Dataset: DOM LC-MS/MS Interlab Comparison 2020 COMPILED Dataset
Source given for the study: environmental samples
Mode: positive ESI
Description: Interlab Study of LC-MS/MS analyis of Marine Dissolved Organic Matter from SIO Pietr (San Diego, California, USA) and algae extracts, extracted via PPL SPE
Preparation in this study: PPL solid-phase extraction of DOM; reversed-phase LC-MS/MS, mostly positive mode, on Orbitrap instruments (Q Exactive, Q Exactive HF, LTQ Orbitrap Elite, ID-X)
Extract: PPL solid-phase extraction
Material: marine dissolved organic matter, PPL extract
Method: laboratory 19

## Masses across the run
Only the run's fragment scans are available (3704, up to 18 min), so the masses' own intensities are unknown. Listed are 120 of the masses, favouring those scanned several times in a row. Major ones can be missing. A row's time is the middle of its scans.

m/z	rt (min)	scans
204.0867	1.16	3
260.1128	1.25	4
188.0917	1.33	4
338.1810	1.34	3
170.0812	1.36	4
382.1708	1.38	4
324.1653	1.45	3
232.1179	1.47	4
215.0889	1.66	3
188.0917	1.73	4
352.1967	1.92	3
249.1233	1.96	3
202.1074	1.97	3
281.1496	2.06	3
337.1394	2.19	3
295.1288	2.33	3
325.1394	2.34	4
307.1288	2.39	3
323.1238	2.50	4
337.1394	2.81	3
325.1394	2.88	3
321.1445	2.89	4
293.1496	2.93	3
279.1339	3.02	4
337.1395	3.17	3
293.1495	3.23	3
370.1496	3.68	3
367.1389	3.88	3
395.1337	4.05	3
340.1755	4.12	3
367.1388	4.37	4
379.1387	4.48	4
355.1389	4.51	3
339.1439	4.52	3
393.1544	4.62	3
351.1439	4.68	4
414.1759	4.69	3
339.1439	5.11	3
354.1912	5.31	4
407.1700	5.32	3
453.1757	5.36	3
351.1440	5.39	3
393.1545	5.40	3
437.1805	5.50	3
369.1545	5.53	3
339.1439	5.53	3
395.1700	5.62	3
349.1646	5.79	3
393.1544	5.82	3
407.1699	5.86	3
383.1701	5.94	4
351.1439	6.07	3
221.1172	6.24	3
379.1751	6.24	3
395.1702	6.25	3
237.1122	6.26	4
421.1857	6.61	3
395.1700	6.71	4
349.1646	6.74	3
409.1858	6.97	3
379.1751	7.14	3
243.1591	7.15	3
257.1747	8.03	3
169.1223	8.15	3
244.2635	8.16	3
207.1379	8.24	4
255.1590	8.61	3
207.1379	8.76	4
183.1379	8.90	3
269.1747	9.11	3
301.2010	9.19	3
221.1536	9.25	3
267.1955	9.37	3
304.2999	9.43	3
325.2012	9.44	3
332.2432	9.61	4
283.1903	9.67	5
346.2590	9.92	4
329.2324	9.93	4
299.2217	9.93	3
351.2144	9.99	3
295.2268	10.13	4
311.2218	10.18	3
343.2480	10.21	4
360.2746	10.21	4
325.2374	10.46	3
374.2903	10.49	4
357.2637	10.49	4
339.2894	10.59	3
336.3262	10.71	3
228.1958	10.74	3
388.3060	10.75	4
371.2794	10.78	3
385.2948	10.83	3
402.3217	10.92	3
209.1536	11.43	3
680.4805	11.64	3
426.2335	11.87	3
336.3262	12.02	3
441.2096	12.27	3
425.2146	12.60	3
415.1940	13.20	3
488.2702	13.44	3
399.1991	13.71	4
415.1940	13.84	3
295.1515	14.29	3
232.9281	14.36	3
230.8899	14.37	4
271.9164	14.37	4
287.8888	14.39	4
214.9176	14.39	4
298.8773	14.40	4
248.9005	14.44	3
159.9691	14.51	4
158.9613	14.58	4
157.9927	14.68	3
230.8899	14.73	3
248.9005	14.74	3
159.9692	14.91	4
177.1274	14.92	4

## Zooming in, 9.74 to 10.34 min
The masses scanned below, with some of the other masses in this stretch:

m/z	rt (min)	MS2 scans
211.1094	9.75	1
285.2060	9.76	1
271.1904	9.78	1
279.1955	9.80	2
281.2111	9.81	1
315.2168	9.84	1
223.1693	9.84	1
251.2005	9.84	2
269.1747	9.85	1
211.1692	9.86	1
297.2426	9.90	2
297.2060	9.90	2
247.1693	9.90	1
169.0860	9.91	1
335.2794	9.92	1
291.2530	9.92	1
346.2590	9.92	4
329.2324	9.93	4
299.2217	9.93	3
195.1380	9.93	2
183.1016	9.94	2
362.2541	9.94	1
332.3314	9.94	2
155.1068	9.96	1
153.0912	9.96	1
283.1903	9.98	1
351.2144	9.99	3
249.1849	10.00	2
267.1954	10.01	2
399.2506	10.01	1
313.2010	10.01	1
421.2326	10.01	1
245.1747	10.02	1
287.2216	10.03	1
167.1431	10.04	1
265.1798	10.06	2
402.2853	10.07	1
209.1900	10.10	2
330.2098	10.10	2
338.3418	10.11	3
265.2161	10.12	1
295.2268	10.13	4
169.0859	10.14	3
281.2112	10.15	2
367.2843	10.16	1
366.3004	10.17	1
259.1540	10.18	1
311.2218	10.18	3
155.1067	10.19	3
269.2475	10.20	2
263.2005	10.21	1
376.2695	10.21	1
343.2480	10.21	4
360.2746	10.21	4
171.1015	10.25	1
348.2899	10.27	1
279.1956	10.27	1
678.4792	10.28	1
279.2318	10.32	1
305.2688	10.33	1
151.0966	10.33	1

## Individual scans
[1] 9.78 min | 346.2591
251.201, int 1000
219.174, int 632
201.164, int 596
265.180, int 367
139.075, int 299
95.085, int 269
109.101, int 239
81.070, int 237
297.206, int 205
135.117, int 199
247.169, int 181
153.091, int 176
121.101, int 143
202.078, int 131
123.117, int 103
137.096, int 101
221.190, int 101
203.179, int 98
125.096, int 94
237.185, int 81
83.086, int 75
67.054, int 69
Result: Ion formula C18H36NO5+; adduct and structure open. Confidence 1.00.
Peak assignments:
- 297.206 C17H29O4+
- 265.180 C16H25O3+
- 251.201 C16H27O2+
- 247.169 C16H23O2+
- 237.185 C15H25O2+
- 221.190 C15H25O+
- 219.174 C15H23O+
- 203.179 C15H23+
- 201.164 C15H21+
- 153.091 C9H13O2+
- 139.075 C8H11O2+
- 137.096 C9H13O+
- 135.117 C10H15+
- 125.096 C8H13O+
- 123.117 C9H15+
- 109.101 C8H13+
- 95.085 C7H11+
- 83.086 C6H11+
- 81.070 C6H9+
- 67.054 C5H7+

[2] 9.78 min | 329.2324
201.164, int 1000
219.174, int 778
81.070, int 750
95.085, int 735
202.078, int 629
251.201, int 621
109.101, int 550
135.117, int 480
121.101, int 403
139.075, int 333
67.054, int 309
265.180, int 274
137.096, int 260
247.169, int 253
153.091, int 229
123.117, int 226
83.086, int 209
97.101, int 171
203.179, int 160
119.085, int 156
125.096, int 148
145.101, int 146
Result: C18H33O5+; most likely C18H32O5 as [M+H]+. No structure assigned. Confidence 0.90.
Peak assignments:
- 265.180 C16H25O3+
- 251.201 C16H27O2+ (loss of C2H6O3)
- 247.169 C16H23O2+
- 219.174 C15H23O+
- 203.179 C15H23+
- 201.164 C15H21+
- 153.091 C9H13O2+
- 145.101 C11H13+
- 139.075 C8H11O2+
- 137.096 C9H13O+
- 135.117 C10H15+
- 125.096 C8H13O+
- 123.117 C9H15+
- 119.085 C9H11+
- 109.101 C8H13+
- 97.101 C7H13+
- 95.085 C7H11+
- 83.086 C6H11+
- 81.070 C6H9+
- 67.054 C5H7+

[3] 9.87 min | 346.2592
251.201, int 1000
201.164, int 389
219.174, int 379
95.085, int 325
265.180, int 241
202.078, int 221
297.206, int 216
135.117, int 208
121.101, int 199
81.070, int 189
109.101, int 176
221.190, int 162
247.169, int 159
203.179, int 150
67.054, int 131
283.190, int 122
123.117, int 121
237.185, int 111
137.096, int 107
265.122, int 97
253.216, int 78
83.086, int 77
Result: Appears at about the same time as scan 2, and the two masses fit one molecule, C18H32O5, as [M+H]+ there and [M+NH4]+ here. That would make the ion C18H36NO5+.
Peak assignments:
- 297.206 C17H29O4+
- 283.190 C16H27O4+
- 265.180 C16H25O3+
- 253.216 C16H29O2+ (loss of C2H7NO3)
- 251.201 C16H27O2+
- 247.169 C16H23O2+
- 237.185 C15H25O2+
- 221.190 C15H25O+
- 219.174 C15H23O+
- 203.179 C15H23+
- 201.164 C15H21+
- 137.096 C9H13O+
- 135.117 C10H15+
- 123.117 C9H15+
- 109.101 C8H13+
- 95.085 C7H11+
- 83.086 C6H11+
- 81.070 C6H9+
- 67.054 C5H7+

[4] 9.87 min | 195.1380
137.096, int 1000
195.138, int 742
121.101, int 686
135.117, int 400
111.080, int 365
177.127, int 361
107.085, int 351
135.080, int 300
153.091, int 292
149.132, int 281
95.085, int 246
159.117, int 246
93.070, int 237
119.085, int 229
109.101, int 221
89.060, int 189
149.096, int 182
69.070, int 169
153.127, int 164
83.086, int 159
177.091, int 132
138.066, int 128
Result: Ion formula C12H19O2+; adduct and structure open. Confidence 1.00.
Peak assignments:
- 195.138 precursor
- 177.127 C12H17O+ (loss of H2O)
- 159.117 C12H15+ (loss of 2 H2O)
- 153.127 C10H17O+ (loss of C2H2O)
- 153.091 C9H13O2+ (loss of C3H6)
- 149.132 C11H17+ (loss of CH2O2)
- 149.096 C10H13O+ (loss of C2H6O)
- 137.096 C9H13O+ (loss of C3H6O)
- 135.117 C10H15+ (loss of C2H4O2)
- 135.080 C9H11O+ (loss of C3H8O)
- 119.085 C9H11+ (loss of C3H8O2)
- 111.080 C7H11O+ (loss of C5H8O)
- 109.101 C8H13+ (loss of C4H6O2)
- 107.085 C8H11+ (loss of C4H8O2)
- 95.085 C7H11+
- 93.070 C7H9+
- 83.086 C6H11+
- 69.070 C5H9+

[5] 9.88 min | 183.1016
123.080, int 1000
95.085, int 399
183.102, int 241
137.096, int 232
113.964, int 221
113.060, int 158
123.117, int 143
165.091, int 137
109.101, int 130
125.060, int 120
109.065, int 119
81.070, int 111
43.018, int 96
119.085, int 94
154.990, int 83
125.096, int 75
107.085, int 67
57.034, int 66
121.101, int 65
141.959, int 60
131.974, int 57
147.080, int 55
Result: C10H15O3+; most likely C10H14O3 as [M+H]+. No structure assigned. Confidence 0.86.
Peak assignments:
- 183.102 precursor
- 165.091 C10H13O2+ (loss of H2O)
- 147.080 C10H11O+ (loss of 2 H2O)
- 137.096 C9H13O+ (loss of CH2O2)
- 125.096 C8H13O+ (loss of C2H2O2)
- 125.060 C7H9O2+ (loss of C3H6O)
- 119.085 C9H11+ (loss of CH2O2 + H2O)
- 113.060 C6H9O2+ (loss of C4H6O)
- 109.101 C8H13+ (loss of C2H2O3)
- 109.065 C7H9O+ (loss of C3H6O2)
- 107.085 C8H11+ (loss of C2H4O3)
- 95.085 C7H11+ (loss of C3H4O3)
- 81.070 C6H9+
- 57.034 C3H5O+
- 43.018 C2H3O+

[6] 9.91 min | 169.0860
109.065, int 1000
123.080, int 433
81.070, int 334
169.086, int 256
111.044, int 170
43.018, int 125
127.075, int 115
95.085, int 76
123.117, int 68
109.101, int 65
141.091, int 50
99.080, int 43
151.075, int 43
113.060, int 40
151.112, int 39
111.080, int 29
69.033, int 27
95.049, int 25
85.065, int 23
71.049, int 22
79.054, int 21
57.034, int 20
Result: C9H13O3+; most likely C9H12O3 as [M+H]+. No structure assigned. Confidence 0.83.
Ranked candidates for C9H12O3 [M+H]+:
- 3-methyl-2-(3-oxobutyl)-2H-furan-5-one, CC(=O)CCC1OC(=O)C=C1C (0.27)
- 3,5-dimethyl-5-(2-oxopropyl)furan-2-one, CC(=O)CC1(C)C=C(C)C(=O)O1 (0.14)
- CC(=O)CCC1=C(C)COC1=O (in silico) (0.05)
- other (0.54)
Peak assignments:
- 169.086 precursor
- 151.075 C9H11O2+ (loss of H2O)
- 141.091 C8H13O2+ (loss of CO)
- 127.075 C7H11O2+ (loss of C2H2O)
- 111.044 C6H7O2+ (loss of C3H6O)
- 109.065 C7H9O+ (loss of C2H4O2)
- 99.080 C6H11O+ (loss of C3H2O2)
- 95.085 C7H11+ (loss of C2H2O3)
- 81.070 C6H9+ (loss of C3H4O3)
- 43.018 C2H3O+

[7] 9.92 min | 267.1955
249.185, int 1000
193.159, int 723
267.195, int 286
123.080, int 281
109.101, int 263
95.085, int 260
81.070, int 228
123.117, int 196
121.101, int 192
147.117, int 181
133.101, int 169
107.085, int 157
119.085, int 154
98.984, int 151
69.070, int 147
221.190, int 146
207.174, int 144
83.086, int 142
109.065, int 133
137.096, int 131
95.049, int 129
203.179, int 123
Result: Ion formula C16H27O3+; adduct and structure open. Possibly formed in the source. Confidence 1.00.
Peak assignments:
- 267.195 precursor
- 249.185 C16H25O2+ (loss of H2O)
- 221.190 C15H25O+ (loss of CH2O2)
- 207.174 C14H23O+ (loss of C2H4O2)
- 203.179 C15H23+ (loss of CH2O2 + H2O)
- 193.159 C13H21O+ (loss of C3H6O2)
- 147.117 C11H15+
- 137.096 C9H13O+
- 133.101 C10H13+
- 123.117 C9H15+
- 119.085 C9H11+
- 109.101 C8H13+
- 109.065 C7H9O+
- 107.085 C8H11+
- 95.085 C7H11+
- 95.049 C6H7O+
- 83.086 C6H11+
- 81.070 C6H9+
- 69.070 C5H9+

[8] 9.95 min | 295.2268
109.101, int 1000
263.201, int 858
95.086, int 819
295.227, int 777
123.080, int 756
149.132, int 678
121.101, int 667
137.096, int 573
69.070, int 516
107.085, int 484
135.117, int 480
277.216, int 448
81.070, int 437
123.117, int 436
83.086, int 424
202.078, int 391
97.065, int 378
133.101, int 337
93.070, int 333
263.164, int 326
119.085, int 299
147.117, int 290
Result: Ion formula C18H31O3+; adduct and structure open. Confidence 1.00.
Peak assignments:
- 295.227 precursor
- 277.216 C18H29O2+ (loss of H2O)
- 263.201 C17H27O2+ (loss of CH4O)
- 149.132 C11H17+
- 147.117 C11H15+
- 137.096 C9H13O+
- 135.117 C10H15+
- 133.101 C10H13+
- 123.117 C9H15+
- 119.085 C9H11+
- 109.101 C8H13+
- 107.085 C8H11+
- 97.065 C6H9O+
- 95.086 C7H11+
- 93.070 C7H9+
- 83.086 C6H11+
- 81.070 C6H9+
- 69.070 C5H9+

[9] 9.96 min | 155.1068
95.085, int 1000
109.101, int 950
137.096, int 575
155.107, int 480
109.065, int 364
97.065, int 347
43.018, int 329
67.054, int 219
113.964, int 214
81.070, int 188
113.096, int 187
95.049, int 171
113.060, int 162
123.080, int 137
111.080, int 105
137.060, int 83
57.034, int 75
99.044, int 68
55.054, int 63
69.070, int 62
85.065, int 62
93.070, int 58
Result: C9H15O2+; most likely C9H14O2 as [M+H]+. No structure assigned. Confidence 0.83.
Peak assignments:
- 155.107 precursor
- 137.096 C9H13O+ (loss of H2O)
- 113.096 C7H13O+ (loss of C2H2O)
- 113.060 C6H9O2+ (loss of C3H6)
- 111.080 C7H11O+ (loss of C2H4O)
- 109.101 C8H13+ (loss of CH2O2)
- 109.065 C7H9O+ (loss of C2H6O)
- 99.044 C5H7O2+ (loss of C4H8)
- 97.065 C6H9O+ (loss of C3H6O)
- 95.085 C7H11+ (loss of C2H4O2)
- 95.049 C6H7O+ (loss of C3H8O)
- 93.070 C7H9+ (loss of C2H6O2)
- 85.065 C5H9O+ (loss of C4H6O)
- 81.070 C6H9+ (loss of C3H6O2)
- 69.070 C5H9+ (loss of C4H6O2)
- 67.054 C5H7+ (loss of C4H8O2)
- 57.034 C3H5O+ (loss of C6H10O)
- 55.054 C4H7+
- 43.018 C2H3O+

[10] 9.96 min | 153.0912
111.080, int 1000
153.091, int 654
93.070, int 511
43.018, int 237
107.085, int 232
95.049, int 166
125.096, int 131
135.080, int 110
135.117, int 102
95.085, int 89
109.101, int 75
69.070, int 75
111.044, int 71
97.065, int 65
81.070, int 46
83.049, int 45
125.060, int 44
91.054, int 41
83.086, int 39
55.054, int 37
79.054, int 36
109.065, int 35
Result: Ion formula C9H13O2+; adduct and structure open. Confidence 0.99.
Peak assignments:
- 153.091 precursor
- 135.080 C9H11O+ (loss of H2O)
- 125.096 C8H13O+ (loss of CO)
- 125.060 C7H9O2+ (loss of C2H4)
- 111.080 C7H11O+ (loss of C2H2O)
- 111.044 C6H7O2+ (loss of C3H6)
- 109.101 C8H13+ (loss of CO2)
- 107.085 C8H11+ (loss of CH2O2)
- 97.065 C6H9O+ (loss of C3H4O)
- 95.085 C7H11+ (loss of C2H2O2)
- 95.049 C6H7O+ (loss of C3H6O)
- 93.070 C7H9+ (loss of C2H4O2)
- 91.054 C7H7+ (loss of C2H6O2)
- 83.049 C5H7O+ (loss of C4H6O)
- 81.070 C6H9+ (loss of C3H4O2)
- 69.070 C5H9+ (loss of C4H4O2)
- 43.018 C2H3O+

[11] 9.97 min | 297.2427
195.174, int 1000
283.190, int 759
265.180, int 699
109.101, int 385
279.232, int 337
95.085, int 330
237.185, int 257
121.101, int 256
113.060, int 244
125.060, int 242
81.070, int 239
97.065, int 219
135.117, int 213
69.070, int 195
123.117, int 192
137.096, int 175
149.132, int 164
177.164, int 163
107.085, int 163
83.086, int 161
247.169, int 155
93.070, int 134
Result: Ion formula C18H33O3+; adduct and structure open. Confidence 1.00.
Peak assignments:
- 279.232 C18H31O2+ (loss of H2O)
- 237.185 C15H25O2+ (loss of C3H8O)
- 195.174 C13H23O+
- 177.164 C13H21+
- 149.132 C11H17+
- 137.096 C9H13O+
- 135.117 C10H15+
- 125.060 C7H9O2+
- 123.117 C9H15+
- 113.060 C6H9O2+
- 109.101 C8H13+
- 107.085 C8H11+
- 97.065 C6H9O+
- 95.085 C7H11+
- 93.070 C7H9+
- 83.086 C6H11+
- 81.070 C6H9+
- 69.070 C5H9+

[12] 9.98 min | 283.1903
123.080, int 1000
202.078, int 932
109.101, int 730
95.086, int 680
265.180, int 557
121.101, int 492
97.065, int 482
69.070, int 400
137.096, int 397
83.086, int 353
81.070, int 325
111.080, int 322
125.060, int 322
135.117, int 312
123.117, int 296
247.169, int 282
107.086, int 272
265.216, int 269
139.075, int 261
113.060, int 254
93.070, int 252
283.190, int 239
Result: Ion formula C16H27O4+; adduct and structure open. Confidence 0.99.
Peak assignments:
- 283.190 precursor
- 265.180 C16H25O3+ (loss of H2O)
- 247.169 C16H23O2+ (loss of 2 H2O)
- 139.075 C8H11O2+
- 137.096 C9H13O+
- 135.117 C10H15+
- 125.060 C7H9O2+
- 123.117 C9H15+
- 113.060 C6H9O2+
- 111.080 C7H11O+
- 109.101 C8H13+
- 107.086 C8H11+
- 97.065 C6H9O+
- 95.086 C7H11+
- 93.070 C7H9+
- 83.086 C6H11+
- 81.070 C6H9+
- 69.070 C5H9+

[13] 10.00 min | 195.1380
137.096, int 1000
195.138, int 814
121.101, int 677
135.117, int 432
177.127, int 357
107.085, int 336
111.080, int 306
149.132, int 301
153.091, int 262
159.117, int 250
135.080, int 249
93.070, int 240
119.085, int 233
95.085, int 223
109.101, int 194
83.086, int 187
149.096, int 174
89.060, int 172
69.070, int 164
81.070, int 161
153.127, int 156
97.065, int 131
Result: Ion formula C12H19O2+; adduct and structure open. Confidence 1.00.
Peak assignments:
- 195.138 precursor
- 177.127 C12H17O+ (loss of H2O)
- 159.117 C12H15+ (loss of 2 H2O)
- 153.127 C10H17O+ (loss of C2H2O)
- 153.091 C9H13O2+ (loss of C3H6)
- 149.132 C11H17+ (loss of CH2O2)
- 149.096 C10H13O+ (loss of C2H6O)
- 137.096 C9H13O+ (loss of C3H6O)
- 135.117 C10H15+ (loss of C2H4O2)
- 135.080 C9H11O+ (loss of C3H8O)
- 119.085 C9H11+ (loss of C3H8O2)
- 111.080 C7H11O+ (loss of C5H8O)
- 109.101 C8H13+ (loss of C4H6O2)
- 107.085 C8H11+ (loss of C4H8O2)
- 97.065 C6H9O+ (loss of C6H10O)
- 95.085 C7H11+
- 93.070 C7H9+
- 83.086 C6H11+
- 81.070 C6H9+
- 69.070 C5H9+

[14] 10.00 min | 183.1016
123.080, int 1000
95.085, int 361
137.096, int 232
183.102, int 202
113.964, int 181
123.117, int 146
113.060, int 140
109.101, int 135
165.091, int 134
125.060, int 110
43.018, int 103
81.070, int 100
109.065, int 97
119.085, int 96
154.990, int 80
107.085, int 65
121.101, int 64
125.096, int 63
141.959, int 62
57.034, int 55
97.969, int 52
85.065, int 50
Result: C10H15O3+; most likely C10H14O3 as [M+H]+. No structure assigned. Confidence 0.86.
Peak assignments:
- 183.102 precursor
- 165.091 C10H13O2+ (loss of H2O)
- 137.096 C9H13O+ (loss of CH2O2)
- 125.096 C8H13O+ (loss of C2H2O2)
- 125.060 C7H9O2+ (loss of C3H6O)
- 119.085 C9H11+ (loss of CH2O2 + H2O)
- 113.060 C6H9O2+ (loss of C4H6O)
- 109.101 C8H13+ (loss of C2H2O3)
- 109.065 C7H9O+ (loss of C3H6O2)
- 107.085 C8H11+ (loss of C2H4O3)
- 95.085 C7H11+ (loss of C3H4O3)
- 85.065 C5H9O+ (loss of C5H6O2)
- 81.070 C6H9+
- 57.034 C3H5O+
- 43.018 C2H3O+

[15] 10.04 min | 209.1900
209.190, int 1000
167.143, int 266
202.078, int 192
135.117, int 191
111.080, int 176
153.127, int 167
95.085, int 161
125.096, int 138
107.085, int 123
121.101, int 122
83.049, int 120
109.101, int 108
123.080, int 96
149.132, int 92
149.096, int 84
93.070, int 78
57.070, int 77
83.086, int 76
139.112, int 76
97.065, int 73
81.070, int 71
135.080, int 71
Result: Ion formula C14H25O+; adduct and structure open. Confidence 1.00.
Peak assignments:
- 209.190 precursor
- 167.143 C11H19O+ (loss of C3H6)
- 153.127 C10H17O+ (loss of C4H8)
- 149.132 C11H17+ (loss of C3H8O)
- 139.112 C9H15O+ (loss of C5H10)
- 135.117 C10H15+ (loss of C4H10O)
- 125.096 C8H13O+ (loss of C6H12)
- 111.080 C7H11O+ (loss of C7H14)
- 109.101 C8H13+
- 107.085 C8H11+
- 97.065 C6H9O+
- 95.085 C7H11+
- 93.070 C7H9+
- 83.086 C6H11+
- 83.049 C5H7O+
- 81.070 C6H9+
- 57.070 C4H9+

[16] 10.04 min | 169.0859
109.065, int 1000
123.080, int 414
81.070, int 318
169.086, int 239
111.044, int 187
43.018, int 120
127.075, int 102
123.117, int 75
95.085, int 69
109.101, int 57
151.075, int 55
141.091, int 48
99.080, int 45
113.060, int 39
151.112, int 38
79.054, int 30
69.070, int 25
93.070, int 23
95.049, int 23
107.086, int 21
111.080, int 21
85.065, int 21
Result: Ion formula C9H13O3+; adduct and structure open. Confidence 1.00.
Peak assignments:
- 169.086 precursor
- 151.075 C9H11O2+ (loss of H2O)
- 141.091 C8H13O2+ (loss of CO)
- 127.075 C7H11O2+ (loss of C2H2O)
- 111.044 C6H7O2+ (loss of C3H6O)
- 109.065 C7H9O+ (loss of C2H4O2)
- 99.080 C6H11O+ (loss of C3H2O2)
- 95.085 C7H11+ (loss of C2H2O3)
- 81.070 C6H9+ (loss of C3H4O3)
- 43.018 C2H3O+

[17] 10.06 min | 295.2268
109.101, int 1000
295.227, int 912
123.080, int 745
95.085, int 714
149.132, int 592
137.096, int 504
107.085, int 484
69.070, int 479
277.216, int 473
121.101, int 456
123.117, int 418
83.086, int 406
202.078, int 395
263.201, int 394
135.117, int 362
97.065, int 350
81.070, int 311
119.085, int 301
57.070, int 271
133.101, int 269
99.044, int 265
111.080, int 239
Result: Ion formula C18H31O3+; adduct and structure open. Confidence 1.00.
Peak assignments:
- 295.227 precursor
- 277.216 C18H29O2+ (loss of H2O)
- 263.201 C17H27O2+ (loss of CH4O)
- 149.132 C11H17+
- 137.096 C9H13O+
- 135.117 C10H15+
- 133.101 C10H13+
- 123.117 C9H15+
- 119.085 C9H11+
- 111.080 C7H11O+
- 109.101 C8H13+
- 107.085 C8H11+
- 99.044 C5H7O2+
- 97.065 C6H9O+
- 95.085 C7H11+
- 83.086 C6H11+
- 81.070 C6H9+
- 69.070 C5H9+
- 57.070 C4H9+

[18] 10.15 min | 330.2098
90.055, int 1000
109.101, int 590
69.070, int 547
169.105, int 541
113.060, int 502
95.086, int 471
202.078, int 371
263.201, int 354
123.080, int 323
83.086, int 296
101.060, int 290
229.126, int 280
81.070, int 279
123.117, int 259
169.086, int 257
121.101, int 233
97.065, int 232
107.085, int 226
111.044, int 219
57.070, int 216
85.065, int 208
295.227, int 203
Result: C17H32NO3S+; most likely C17H31NO3S as [M+H]+. No structure assigned. A better scan would help confirm this. Confidence 0.83.
Peak assignments:
- 263.201 C17H27O2+
- 229.126 C12H21O2S+
- 169.105 C10H17S+
- 169.086 C9H13O3+
- 123.117 C9H15+
- 113.060 C6H9O2+
- 111.044 C6H7O2+
- 109.101 C8H13+
- 107.085 C8H11+
- 101.060 C5H9O2+
- 97.065 C6H9O+
- 95.086 C7H11+
- 90.055 C3H8NO2+
- 85.065 C5H9O+
- 83.086 C6H11+
- 81.070 C6H9+
- 69.070 C5H9+
- 57.070 C4H9+

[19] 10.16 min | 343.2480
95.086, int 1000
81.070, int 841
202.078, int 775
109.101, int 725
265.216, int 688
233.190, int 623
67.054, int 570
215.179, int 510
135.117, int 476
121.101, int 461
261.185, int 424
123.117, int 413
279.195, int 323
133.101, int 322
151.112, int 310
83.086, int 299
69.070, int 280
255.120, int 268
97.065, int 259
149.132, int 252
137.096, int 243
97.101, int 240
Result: C19H35O5+; most likely C19H34O5 as [M+H]+. No structure assigned. Confidence 0.85.
Peak assignments:
- 279.195 C17H27O3+
- 265.216 C17H29O2+ (loss of C2H6O3)
- 261.185 C17H25O2+
- 233.190 C16H25O+
- 215.179 C16H23+
- 151.112 C10H15O+
- 149.132 C11H17+
- 137.096 C9H13O+
- 135.117 C10H15+
- 133.101 C10H13+
- 123.117 C9H15+
- 109.101 C8H13+
- 97.101 C7H13+
- 97.065 C6H9O+
- 95.086 C7H11+
- 83.086 C6H11+
- 81.070 C6H9+
- 69.070 C5H9+
- 67.054 C5H7+

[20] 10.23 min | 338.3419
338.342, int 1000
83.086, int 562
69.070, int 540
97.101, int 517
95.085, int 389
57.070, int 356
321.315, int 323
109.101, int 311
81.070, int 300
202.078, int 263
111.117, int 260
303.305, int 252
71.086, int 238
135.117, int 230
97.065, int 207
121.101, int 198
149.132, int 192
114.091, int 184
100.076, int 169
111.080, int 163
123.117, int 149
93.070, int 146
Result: C22H44NO+; most likely C22H43NO as [M+H]+. No structure assigned. Confidence 0.94. Likely class: Fatty Acyls.
Peak assignments:
- 338.342 precursor
- 321.315 C22H41O+ (loss of NH3)
- 303.305 C22H39+ (loss of H2O + NH3)
- 149.132 C11H17+
- 135.117 C10H15+
- 123.117 C9H15+
- 114.091 C6H12NO+
- 111.117 C8H15+
- 111.080 C7H11O+
- 109.101 C8H13+
- 100.076 C5H10NO+
- 97.101 C7H13+
- 97.065 C6H9O+
- 95.085 C7H11+
- 93.070 C7H9+
- 83.086 C6H11+
- 81.070 C6H9+
- 71.086 C5H11+
- 69.070 C5H9+
- 57.070 C4H9+

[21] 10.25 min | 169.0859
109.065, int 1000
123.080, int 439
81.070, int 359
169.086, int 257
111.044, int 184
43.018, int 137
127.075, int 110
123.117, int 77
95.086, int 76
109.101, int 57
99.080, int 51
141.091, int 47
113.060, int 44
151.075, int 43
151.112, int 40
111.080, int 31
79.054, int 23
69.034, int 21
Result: Ion formula C9H13O3+; adduct and structure open. Confidence 1.00.
Peak assignments:
- 169.086 precursor
- 151.075 C9H11O2+ (loss of H2O)
- 141.091 C8H13O2+ (loss of CO)
- 127.075 C7H11O2+ (loss of C2H2O)
- 113.060 C6H9O2+ (loss of C3H4O)
- 111.044 C6H7O2+ (loss of C3H6O)
- 109.065 C7H9O+ (loss of C2H4O2)
- 99.080 C6H11O+ (loss of C3H2O2)
- 95.086 C7H11+ (loss of C2H2O3)
- 81.070 C6H9+ (loss of C3H4O3)
- 43.018 C2H3O+

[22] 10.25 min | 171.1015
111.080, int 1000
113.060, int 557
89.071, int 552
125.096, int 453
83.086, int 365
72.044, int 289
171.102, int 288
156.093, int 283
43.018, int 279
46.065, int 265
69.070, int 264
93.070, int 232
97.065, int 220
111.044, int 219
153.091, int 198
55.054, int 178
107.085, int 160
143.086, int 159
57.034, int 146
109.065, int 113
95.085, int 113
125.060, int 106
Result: C9H15O3+; most likely C9H14O3 as [M+H]+. No structure assigned. Confidence 0.95.
Peak assignments:
- 171.102 precursor
- 153.091 C9H13O2+ (loss of H2O)
- 125.096 C8H13O+ (loss of CH2O2)
- 125.060 C7H9O2+ (loss of C2H6O)
- 113.060 C6H9O2+ (loss of C3H6O)
- 111.080 C7H11O+ (loss of C2H4O2)
- 111.044 C6H7O2+ (loss of C3H8O)
- 109.065 C7H9O+ (loss of C2H6O2)
- 107.085 C8H11+ (loss of CH2O2 + H2O)
- 97.065 C6H9O+ (loss of C3H6O2)
- 95.085 C7H11+ (loss of C2H4O3)
- 93.070 C7H9+ (loss of C2H6O3)
- 83.086 C6H11+ (loss of C3H4O3)
- 69.070 C5H9+
- 57.034 C3H5O+
- 55.054 C4H7+
- 43.018 C2H3O+

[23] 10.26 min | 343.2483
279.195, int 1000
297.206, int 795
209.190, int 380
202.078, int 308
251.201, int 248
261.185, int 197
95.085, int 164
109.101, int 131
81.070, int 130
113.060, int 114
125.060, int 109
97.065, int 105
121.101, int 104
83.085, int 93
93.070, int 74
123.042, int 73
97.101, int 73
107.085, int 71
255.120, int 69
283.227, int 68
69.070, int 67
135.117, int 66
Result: C19H35O5+; most likely C19H34O5 as [M+H]+. No structure assigned. Confidence 0.91.
Peak assignments:
- 297.206 C17H29O4+ (loss of C2H6O)
- 283.227 C17H31O3+ (loss of C2H4O2)
- 279.195 C17H27O3+
- 261.185 C17H25O2+
- 251.201 C16H27O2+ (loss of C3H8O3)
- 209.190 C14H25O+
- 135.117 C10H15+
- 125.060 C7H9O2+
- 113.060 C6H9O2+
- 109.101 C8H13+
- 107.085 C8H11+
- 97.101 C7H13+
- 97.065 C6H9O+
- 95.085 C7H11+
- 93.070 C7H9+
- 83.085 C6H11+
- 81.070 C6H9+
- 69.070 C5H9+

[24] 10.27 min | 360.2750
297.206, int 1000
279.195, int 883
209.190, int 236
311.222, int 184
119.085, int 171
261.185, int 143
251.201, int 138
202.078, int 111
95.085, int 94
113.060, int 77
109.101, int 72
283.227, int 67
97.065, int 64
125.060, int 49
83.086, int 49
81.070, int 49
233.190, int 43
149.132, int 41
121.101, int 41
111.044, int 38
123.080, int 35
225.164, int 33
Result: Comes out with scan 19, and together they fit one molecule, C19H34O5, as [M+H]+ there and [M+NH4]+ here. That would make the ion C19H38NO5+.
Peak assignments:
- 311.222 C18H31O4+
- 297.206 C17H29O4+
- 283.227 C17H31O3+ (loss of C2H7NO2)
- 279.195 C17H27O3+
- 261.185 C17H25O2+
- 251.201 C16H27O2+
- 233.190 C16H25O+
- 209.190 C14H25O+
- 149.132 C11H17+
- 125.060 C7H9O2+
- 119.085 C9H11+
- 113.060 C6H9O2+
- 109.101 C8H13+
- 97.065 C6H9O+
- 95.085 C7H11+
- 83.086 C6H11+
- 81.070 C6H9+

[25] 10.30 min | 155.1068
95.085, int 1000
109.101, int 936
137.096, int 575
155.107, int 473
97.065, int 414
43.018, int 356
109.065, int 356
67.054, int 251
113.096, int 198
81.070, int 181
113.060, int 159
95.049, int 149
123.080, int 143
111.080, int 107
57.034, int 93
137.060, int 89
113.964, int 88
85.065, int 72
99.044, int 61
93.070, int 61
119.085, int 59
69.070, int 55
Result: C9H15O2+; most likely C9H14O2 as [M+H]+. No structure assigned. Confidence 0.90.
Peak assignments:
- 155.107 precursor
- 137.096 C9H13O+ (loss of H2O)
- 119.085 C9H11+ (loss of 2 H2O)
- 113.096 C7H13O+ (loss of C2H2O)
- 113.060 C6H9O2+ (loss of C3H6)
- 111.080 C7H11O+ (loss of C2H4O)
- 109.101 C8H13+ (loss of CH2O2)
- 109.065 C7H9O+ (loss of C2H6O)
- 99.044 C5H7O2+ (loss of C4H8)
- 97.065 C6H9O+ (loss of C3H6O)
- 95.085 C7H11+ (loss of C2H4O2)
- 95.049 C6H7O+ (loss of C3H8O)
- 93.070 C7H9+ (loss of C2H6O2)
- 85.065 C5H9O+ (loss of C4H6O)
- 81.070 C6H9+ (loss of C3H6O2)
- 69.070 C5H9+ (loss of C4H6O2)
- 67.054 C5H7+ (loss of C4H8O2)
- 57.034 C3H5O+ (loss of C6H10O)
- 43.018 C2H3O+

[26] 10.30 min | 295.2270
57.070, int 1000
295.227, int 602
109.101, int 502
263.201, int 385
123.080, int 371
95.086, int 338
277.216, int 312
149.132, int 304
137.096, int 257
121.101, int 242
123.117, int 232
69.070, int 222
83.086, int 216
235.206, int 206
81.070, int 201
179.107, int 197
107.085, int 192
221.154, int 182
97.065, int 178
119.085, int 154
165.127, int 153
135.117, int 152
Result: Ion formula C18H31O3+; adduct and structure open. Confidence 1.00.
Peak assignments:
- 295.227 precursor
- 277.216 C18H29O2+ (loss of H2O)
- 263.201 C17H27O2+ (loss of CH4O)
- 235.206 C16H27O+ (loss of C2H4O2)
- 221.154 C14H21O2+ (loss of C4H10O)
- 179.107 C11H15O2+
- 165.127 C11H17O+
- 149.132 C11H17+
- 137.096 C9H13O+
- 135.117 C10H15+
- 123.117 C9H15+
- 119.085 C9H11+
- 109.101 C8H13+
- 107.085 C8H11+
- 97.065 C6H9O+
- 95.086 C7H11+
- 83.086 C6H11+
- 81.070 C6H9+
- 69.070 C5H9+
- 57.070 C4H9+

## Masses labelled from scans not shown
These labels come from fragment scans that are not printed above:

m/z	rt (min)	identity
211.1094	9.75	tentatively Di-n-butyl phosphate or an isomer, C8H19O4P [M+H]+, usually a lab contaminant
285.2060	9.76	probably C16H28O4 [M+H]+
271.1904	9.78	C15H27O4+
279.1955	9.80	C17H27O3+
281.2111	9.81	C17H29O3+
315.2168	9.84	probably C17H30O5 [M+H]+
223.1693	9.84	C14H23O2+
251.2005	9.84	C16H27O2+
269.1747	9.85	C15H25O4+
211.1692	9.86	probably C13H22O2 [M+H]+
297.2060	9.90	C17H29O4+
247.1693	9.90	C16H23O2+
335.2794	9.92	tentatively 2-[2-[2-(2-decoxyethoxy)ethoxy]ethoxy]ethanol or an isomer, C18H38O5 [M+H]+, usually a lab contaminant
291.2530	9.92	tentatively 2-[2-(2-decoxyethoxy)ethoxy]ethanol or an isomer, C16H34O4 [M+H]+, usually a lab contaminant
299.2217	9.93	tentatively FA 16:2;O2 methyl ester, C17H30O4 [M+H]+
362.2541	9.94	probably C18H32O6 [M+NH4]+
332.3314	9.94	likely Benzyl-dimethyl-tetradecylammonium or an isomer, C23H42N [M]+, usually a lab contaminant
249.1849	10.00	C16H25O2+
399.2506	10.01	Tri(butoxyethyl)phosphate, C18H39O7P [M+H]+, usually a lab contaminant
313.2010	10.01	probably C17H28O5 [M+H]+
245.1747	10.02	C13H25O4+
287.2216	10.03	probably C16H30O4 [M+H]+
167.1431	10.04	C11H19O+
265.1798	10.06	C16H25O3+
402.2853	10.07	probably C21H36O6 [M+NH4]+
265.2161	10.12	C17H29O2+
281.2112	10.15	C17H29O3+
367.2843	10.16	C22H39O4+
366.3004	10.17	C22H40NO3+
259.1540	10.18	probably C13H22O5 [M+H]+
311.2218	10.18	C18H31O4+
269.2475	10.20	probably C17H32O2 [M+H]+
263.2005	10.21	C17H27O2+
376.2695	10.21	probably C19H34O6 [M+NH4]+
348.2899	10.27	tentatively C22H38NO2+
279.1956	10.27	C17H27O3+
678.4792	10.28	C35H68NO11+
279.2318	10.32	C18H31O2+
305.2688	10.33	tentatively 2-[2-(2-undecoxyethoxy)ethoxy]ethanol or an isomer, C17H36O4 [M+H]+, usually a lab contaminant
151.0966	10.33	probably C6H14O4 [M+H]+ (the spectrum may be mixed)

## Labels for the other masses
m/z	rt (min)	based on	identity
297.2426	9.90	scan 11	C18H33O3+
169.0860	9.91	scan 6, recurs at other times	probably C9H12O3 [M+H]+ (perhaps background, or a peak's tail)
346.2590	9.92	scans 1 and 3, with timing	probably [M+NH4]+ of the molecule that gives 329.2324 (C18H32O5)
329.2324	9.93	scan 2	probably C18H32O5 [M+H]+
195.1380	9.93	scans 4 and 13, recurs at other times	C12H19O2+ (perhaps background, or a peak's tail)
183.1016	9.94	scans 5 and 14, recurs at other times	probably C10H14O3 [M+H]+ (perhaps background, or a peak's tail)
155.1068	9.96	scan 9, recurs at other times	probably C9H14O2 [M+H]+ (perhaps background, or a peak's tail)
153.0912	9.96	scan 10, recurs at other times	C9H13O2+ (perhaps background, or a peak's tail)
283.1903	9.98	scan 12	C16H27O4+
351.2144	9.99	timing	probably [M+Na]+ of the molecule that gives 329.2324 (C18H32O5)
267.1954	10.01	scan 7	C16H27O3+
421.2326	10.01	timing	probably [M+Na]+ of the molecule that gives 399.2506 (Tri(butoxyethyl)phosphate), usually a lab contaminant
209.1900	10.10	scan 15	C14H25O+
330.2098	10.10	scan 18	probably C17H31NO3S [M+H]+
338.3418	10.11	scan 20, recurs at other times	probably C22H43NO [M+H]+ (perhaps background, or a peak's tail)
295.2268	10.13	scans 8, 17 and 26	C18H31O3+
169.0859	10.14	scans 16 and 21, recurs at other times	C9H13O3+ (perhaps background, or a peak's tail)
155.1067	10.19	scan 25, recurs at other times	probably C9H14O2 [M+H]+ (perhaps background, or a peak's tail)
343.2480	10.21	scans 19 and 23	probably C19H34O5 [M+H]+
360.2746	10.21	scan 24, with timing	probably [M+NH4]+ of the molecule that gives 343.2480 (C19H34O5)
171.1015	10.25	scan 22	probably C9H14O3 [M+H]+

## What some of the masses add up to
- At 9.93 min, 3 masses probably come from one molecule, C18H32O5: 329.2324 [M+H]+, 351.2144 [M+Na]+ and 346.2590 [M+NH4]+.
- At 10.01 min, 2 masses probably come from one molecule, Tri(butoxyethyl)phosphate (C18H39O7P), usually a lab contaminant: 399.2506 [M+H]+ and 421.2326 [M+Na]+.
- At 10.21 min, 2 masses probably come from one molecule, C19H34O5: 343.2480 [M+H]+ and 360.2746 [M+NH4]+.